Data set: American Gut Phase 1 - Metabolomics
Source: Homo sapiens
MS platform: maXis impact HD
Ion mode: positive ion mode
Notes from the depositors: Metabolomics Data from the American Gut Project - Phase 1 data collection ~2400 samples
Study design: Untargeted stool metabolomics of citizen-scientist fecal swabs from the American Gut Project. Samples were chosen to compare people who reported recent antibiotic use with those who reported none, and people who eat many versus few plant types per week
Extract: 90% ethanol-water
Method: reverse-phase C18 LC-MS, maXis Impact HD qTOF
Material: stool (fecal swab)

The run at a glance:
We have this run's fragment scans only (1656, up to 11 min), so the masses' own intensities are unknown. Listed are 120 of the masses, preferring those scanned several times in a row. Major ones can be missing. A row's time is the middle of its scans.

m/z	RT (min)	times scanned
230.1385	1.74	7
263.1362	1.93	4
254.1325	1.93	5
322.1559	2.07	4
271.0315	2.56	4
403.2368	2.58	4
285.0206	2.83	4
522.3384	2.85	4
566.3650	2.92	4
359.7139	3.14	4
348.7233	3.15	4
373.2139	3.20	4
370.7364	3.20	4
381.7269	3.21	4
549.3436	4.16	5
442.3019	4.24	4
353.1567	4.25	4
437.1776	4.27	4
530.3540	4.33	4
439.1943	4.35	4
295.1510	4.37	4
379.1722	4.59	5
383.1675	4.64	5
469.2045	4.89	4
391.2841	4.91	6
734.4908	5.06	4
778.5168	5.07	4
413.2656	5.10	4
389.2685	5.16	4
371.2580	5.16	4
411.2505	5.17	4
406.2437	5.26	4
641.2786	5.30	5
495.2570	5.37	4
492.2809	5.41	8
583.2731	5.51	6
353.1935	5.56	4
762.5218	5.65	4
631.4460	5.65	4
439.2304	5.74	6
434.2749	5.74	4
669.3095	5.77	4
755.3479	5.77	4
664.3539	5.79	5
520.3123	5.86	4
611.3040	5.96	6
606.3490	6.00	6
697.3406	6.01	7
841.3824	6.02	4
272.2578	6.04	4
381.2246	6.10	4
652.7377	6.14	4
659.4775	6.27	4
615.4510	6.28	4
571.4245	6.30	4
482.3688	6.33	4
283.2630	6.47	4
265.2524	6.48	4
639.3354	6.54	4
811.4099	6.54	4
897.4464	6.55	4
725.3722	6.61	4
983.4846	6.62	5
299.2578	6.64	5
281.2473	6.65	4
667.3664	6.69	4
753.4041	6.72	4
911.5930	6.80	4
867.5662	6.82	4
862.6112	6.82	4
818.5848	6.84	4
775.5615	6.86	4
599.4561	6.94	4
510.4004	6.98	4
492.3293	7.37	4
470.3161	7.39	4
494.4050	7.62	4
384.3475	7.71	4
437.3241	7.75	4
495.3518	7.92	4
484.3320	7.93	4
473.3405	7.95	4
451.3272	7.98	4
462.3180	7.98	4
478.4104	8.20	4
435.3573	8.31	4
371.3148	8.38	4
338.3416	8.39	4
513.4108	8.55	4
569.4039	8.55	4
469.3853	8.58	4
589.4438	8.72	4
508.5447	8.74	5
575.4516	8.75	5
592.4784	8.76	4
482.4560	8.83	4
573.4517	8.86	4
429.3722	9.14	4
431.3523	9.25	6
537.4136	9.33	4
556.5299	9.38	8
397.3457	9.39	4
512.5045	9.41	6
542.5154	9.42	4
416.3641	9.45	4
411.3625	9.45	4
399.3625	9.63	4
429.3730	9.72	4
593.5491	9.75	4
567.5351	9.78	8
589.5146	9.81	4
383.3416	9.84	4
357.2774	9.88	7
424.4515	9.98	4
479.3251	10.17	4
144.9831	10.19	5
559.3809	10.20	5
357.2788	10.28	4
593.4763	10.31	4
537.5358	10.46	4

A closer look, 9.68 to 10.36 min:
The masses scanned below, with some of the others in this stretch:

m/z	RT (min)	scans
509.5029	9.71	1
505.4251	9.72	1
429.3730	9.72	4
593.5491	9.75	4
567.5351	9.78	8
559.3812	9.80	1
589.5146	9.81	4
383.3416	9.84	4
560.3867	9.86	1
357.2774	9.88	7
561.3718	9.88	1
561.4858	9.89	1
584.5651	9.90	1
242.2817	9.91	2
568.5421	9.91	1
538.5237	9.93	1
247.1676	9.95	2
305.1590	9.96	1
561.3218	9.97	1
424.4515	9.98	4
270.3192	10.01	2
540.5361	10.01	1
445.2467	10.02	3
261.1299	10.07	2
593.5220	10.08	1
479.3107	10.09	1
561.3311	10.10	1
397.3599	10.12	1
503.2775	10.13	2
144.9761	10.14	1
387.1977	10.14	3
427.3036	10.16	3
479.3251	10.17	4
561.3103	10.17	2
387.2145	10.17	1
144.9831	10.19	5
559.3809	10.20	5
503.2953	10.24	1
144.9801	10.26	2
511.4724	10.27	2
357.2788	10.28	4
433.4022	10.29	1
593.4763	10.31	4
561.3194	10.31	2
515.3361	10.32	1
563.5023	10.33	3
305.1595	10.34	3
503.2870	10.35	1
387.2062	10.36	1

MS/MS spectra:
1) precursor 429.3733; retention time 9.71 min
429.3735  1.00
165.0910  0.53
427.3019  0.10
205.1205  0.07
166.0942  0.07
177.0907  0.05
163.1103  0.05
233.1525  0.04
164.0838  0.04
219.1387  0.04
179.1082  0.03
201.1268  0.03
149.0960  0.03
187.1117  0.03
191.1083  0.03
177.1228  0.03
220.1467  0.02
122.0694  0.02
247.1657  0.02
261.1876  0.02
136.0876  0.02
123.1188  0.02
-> Composition C29H49O2+; not identified further. (p = 0.99).
Peaks: 429.3735: precursor; 233.1525: C15H21O2+; 219.1387: C14H19O2+; 201.1268: C14H17O+; 187.1117: C13H15O+; 177.0907: C11H13O2+; 165.0910: C10H13O2+; 149.0960: C10H13O+

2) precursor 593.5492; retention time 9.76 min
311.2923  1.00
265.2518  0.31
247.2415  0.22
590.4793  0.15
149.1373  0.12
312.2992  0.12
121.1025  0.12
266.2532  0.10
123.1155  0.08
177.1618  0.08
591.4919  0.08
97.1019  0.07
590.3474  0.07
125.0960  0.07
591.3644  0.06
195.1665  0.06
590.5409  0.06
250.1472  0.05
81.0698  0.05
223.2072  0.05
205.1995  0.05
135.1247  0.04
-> Composition C38H73O4+; not identified further. (p = 0.93).
Peaks: 311.2923: C20H39O2+; 265.2518: C18H33O+; 247.2415: C18H31+; 125.0960: C8H13O+; 97.1019: C7H13+; 81.0698: C6H9+

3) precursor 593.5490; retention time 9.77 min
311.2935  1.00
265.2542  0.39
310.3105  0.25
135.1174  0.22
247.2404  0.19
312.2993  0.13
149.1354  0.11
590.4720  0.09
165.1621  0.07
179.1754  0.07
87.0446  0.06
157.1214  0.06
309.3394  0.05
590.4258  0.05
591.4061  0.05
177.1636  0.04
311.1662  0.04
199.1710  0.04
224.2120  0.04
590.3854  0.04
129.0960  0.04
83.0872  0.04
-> Composition C38H73O4+; not identified further. (p = 0.95).
Peaks: 311.2935: C20H39O2+; 247.2404: C18H31+; 177.1636: C13H21+; 157.1214: C9H17O2+; 135.1174: C10H15+; 87.0446: C4H7O2+

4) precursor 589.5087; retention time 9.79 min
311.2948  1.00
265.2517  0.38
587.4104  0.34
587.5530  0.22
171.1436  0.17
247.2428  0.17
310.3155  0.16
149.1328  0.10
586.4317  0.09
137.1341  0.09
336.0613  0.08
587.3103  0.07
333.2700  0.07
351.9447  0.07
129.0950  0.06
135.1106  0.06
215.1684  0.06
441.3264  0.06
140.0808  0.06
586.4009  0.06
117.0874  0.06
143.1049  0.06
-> Fragments with one fitting formula: 149.1328 C11H17+, 140.0808 C6H10N3O+.

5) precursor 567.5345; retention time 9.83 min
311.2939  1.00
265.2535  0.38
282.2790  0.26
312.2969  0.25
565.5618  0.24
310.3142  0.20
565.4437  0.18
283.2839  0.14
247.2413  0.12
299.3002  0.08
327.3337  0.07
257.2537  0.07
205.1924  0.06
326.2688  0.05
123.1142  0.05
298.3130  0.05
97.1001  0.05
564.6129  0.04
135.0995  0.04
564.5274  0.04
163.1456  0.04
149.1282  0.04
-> Composition C36H71O4+; not identified further. (p = 0.99).
Peaks: 311.2939: C20H39O2+; 265.2535: C18H33O+; 247.2413: C18H31+; 97.1001: C7H13+

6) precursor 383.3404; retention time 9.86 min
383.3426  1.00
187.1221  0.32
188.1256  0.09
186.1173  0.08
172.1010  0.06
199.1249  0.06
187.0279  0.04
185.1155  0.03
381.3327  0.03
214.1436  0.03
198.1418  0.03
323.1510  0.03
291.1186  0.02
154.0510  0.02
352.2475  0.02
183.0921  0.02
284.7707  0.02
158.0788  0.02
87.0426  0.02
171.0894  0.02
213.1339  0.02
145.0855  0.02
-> Ion formula probably C26H43N2+. This scan alone may not settle the call.

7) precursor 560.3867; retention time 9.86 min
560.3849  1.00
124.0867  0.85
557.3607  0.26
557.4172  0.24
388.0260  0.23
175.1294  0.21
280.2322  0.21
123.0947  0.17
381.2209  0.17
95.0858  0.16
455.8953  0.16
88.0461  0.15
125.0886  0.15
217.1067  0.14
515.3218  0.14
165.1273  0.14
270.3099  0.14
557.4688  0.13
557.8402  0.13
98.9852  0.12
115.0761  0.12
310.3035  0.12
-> Fragments with one fitting formula: 115.0761 C6H11O2+, 95.0858 C7H11+.

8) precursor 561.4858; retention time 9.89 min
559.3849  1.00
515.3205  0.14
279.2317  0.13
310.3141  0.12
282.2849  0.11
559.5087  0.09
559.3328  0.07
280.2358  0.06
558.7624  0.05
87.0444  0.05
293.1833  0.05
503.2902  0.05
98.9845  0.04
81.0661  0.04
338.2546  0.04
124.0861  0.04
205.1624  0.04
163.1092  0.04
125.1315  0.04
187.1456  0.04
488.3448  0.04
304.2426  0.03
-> Ion formula probably C36H65O4+. This scan alone may not settle the call. Some main peaks are unassigned, so the spectrum may be mixed.

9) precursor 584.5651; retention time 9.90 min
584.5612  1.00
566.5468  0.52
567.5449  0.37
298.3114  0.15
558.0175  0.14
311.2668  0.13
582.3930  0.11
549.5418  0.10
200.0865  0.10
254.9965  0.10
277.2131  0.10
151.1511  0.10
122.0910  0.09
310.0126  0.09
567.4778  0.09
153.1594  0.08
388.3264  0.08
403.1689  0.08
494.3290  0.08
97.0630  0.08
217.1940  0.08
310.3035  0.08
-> Composition C36H74NO4+; not identified further. This scan alone may not settle the call.

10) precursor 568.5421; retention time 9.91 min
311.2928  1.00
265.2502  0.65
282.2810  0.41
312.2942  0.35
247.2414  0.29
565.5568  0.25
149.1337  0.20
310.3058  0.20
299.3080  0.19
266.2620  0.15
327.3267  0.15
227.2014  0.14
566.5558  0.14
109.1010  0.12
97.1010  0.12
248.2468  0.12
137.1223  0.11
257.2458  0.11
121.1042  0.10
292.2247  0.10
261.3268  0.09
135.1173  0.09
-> Fragments with one fitting formula: 135.1173 C10H15+, 109.1010 C8H13+, 97.1010 C7H13+.

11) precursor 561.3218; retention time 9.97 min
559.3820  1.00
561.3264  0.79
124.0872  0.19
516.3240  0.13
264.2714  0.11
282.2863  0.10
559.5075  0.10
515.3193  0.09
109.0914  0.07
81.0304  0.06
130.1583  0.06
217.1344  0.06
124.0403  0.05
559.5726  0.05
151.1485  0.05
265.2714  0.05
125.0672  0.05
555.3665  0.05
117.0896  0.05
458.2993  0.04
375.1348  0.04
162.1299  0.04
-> Fragments with one fitting formula: 151.1485 C11H19+, 130.1583 C8H20N+.

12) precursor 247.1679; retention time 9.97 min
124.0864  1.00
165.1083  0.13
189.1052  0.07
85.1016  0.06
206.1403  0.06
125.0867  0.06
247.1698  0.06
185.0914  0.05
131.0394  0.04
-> Ion formula probably C12H19N6+. (p = 0.74).
Peaks: 206.1403: C10H16N5+; 124.0864: C6H10N3+; 85.1016: C6H13+

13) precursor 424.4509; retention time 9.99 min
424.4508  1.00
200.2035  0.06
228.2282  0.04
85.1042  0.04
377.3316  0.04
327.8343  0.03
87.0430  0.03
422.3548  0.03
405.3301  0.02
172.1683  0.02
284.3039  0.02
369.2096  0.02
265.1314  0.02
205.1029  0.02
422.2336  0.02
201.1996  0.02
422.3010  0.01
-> Ion formula probably C28H58NO+. This scan alone may not settle the call.

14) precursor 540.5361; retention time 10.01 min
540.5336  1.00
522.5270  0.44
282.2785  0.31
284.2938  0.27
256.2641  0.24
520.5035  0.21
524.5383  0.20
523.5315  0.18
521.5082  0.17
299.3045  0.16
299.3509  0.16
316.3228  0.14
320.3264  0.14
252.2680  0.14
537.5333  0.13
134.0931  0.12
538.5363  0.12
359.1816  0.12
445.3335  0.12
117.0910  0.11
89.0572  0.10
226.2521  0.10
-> Ion formula probably C34H70NO3+.

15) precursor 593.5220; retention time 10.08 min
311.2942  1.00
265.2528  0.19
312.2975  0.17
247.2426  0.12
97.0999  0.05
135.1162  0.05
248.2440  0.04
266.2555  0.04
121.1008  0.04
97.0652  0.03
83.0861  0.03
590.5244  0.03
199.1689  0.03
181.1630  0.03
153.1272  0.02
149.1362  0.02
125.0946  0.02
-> Ranked ion formulas (unconfirmed): C36H69N2O4+, score 0.09.

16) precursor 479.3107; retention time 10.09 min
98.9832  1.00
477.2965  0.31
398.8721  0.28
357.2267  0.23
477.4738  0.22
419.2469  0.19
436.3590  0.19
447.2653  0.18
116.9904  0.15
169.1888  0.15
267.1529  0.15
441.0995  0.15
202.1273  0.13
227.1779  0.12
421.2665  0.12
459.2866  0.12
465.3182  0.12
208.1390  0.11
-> Ion formula probably C24H48O7P+. This scan alone may not settle the call.

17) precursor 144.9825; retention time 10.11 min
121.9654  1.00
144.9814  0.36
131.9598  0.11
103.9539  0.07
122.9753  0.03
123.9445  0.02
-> Ion formula probably C2H7ClO3P+. This scan alone may not settle the call. Some main peaks are unassigned, so the spectrum may be mixed.

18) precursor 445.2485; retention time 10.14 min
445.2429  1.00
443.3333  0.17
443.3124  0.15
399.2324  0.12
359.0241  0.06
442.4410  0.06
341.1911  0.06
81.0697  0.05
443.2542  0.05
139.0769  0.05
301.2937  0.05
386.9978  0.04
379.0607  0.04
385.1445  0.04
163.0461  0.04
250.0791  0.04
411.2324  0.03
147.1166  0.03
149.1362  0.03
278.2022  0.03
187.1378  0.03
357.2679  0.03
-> Fragments with one fitting formula: 147.1166 C11H15+, 81.0697 C6H9+.

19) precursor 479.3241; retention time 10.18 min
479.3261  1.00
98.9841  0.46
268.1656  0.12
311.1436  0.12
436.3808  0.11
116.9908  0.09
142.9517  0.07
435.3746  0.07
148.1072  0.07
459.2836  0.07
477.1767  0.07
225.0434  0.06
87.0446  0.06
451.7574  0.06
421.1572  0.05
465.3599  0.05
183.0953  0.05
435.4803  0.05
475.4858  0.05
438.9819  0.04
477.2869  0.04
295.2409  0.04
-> Fragments with one fitting formula: 148.1072 C5H14N3O2+, 87.0446 C4H7O2+.

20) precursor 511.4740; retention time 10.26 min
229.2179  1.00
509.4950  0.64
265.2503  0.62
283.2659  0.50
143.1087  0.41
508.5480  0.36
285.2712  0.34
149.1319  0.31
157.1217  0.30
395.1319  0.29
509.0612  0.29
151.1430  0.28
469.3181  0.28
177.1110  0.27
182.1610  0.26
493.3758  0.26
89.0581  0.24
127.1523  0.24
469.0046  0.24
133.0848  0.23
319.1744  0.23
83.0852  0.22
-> Composition C32H63O4+; not identified further. This scan alone may not settle the call. Some main peaks are unassigned, so the spectrum may be mixed.

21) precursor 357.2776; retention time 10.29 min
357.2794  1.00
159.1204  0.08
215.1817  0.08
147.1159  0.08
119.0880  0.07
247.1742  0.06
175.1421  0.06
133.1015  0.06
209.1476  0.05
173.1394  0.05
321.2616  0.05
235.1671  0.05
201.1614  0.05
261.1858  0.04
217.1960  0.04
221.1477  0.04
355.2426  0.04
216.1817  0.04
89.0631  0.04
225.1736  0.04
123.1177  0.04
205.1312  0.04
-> Composition C24H37O2+; not identified further.

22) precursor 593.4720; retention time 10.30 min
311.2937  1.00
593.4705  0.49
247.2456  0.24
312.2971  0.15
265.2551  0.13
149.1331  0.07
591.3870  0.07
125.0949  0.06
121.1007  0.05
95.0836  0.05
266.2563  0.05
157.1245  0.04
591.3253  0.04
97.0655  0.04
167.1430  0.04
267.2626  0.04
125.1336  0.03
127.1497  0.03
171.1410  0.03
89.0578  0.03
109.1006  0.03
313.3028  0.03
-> Fragments with one fitting formula: 149.1331 C11H17+, 121.1007 C9H13+.

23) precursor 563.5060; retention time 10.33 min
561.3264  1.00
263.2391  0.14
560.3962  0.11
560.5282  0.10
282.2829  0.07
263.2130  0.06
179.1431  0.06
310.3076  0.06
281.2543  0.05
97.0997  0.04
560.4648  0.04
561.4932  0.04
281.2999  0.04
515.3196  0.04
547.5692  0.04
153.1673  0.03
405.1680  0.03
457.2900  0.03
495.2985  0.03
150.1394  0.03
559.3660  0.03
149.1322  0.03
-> Composition C36H67O4+; not identified further. This scan alone may not settle the call. Some main peaks are unassigned, so the spectrum may be mixed.

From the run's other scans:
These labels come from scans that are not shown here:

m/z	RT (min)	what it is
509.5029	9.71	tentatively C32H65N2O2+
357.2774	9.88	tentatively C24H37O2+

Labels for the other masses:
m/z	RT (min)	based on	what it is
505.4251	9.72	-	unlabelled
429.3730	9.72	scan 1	C29H49O2+
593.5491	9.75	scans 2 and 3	C38H73O4+
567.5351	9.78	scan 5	C36H71O4+
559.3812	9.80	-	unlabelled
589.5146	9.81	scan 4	unlabelled
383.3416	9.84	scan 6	tentatively C26H43N2+
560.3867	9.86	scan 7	unlabelled
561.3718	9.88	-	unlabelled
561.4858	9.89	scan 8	tentatively C36H65O4+ (the spectrum may be mixed)
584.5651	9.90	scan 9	probably C36H74NO4+
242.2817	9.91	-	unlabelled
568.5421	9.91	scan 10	unlabelled
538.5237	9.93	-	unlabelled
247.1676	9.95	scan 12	tentatively C12H19N6+
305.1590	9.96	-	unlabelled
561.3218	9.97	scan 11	unlabelled
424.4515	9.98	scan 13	tentatively C28H58NO+
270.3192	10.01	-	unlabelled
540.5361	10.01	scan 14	tentatively C34H70NO3+
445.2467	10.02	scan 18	unlabelled
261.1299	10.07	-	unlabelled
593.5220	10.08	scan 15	unlabelled
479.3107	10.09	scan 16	tentatively C24H48O7P+
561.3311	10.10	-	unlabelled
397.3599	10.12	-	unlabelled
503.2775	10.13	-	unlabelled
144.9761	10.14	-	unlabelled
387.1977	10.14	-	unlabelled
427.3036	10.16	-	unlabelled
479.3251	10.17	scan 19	unlabelled
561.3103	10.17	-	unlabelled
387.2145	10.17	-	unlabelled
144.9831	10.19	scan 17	tentatively C2H7ClO3P+ (the spectrum may be mixed)
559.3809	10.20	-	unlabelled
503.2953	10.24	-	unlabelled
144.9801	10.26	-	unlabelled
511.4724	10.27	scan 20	probably C32H63O4+ (the spectrum may be mixed)
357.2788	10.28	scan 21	probably C24H37O2+
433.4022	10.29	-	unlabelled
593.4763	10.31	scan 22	unlabelled
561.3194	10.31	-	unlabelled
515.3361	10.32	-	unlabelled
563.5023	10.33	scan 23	probably C36H67O4+ (the spectrum may be mixed)
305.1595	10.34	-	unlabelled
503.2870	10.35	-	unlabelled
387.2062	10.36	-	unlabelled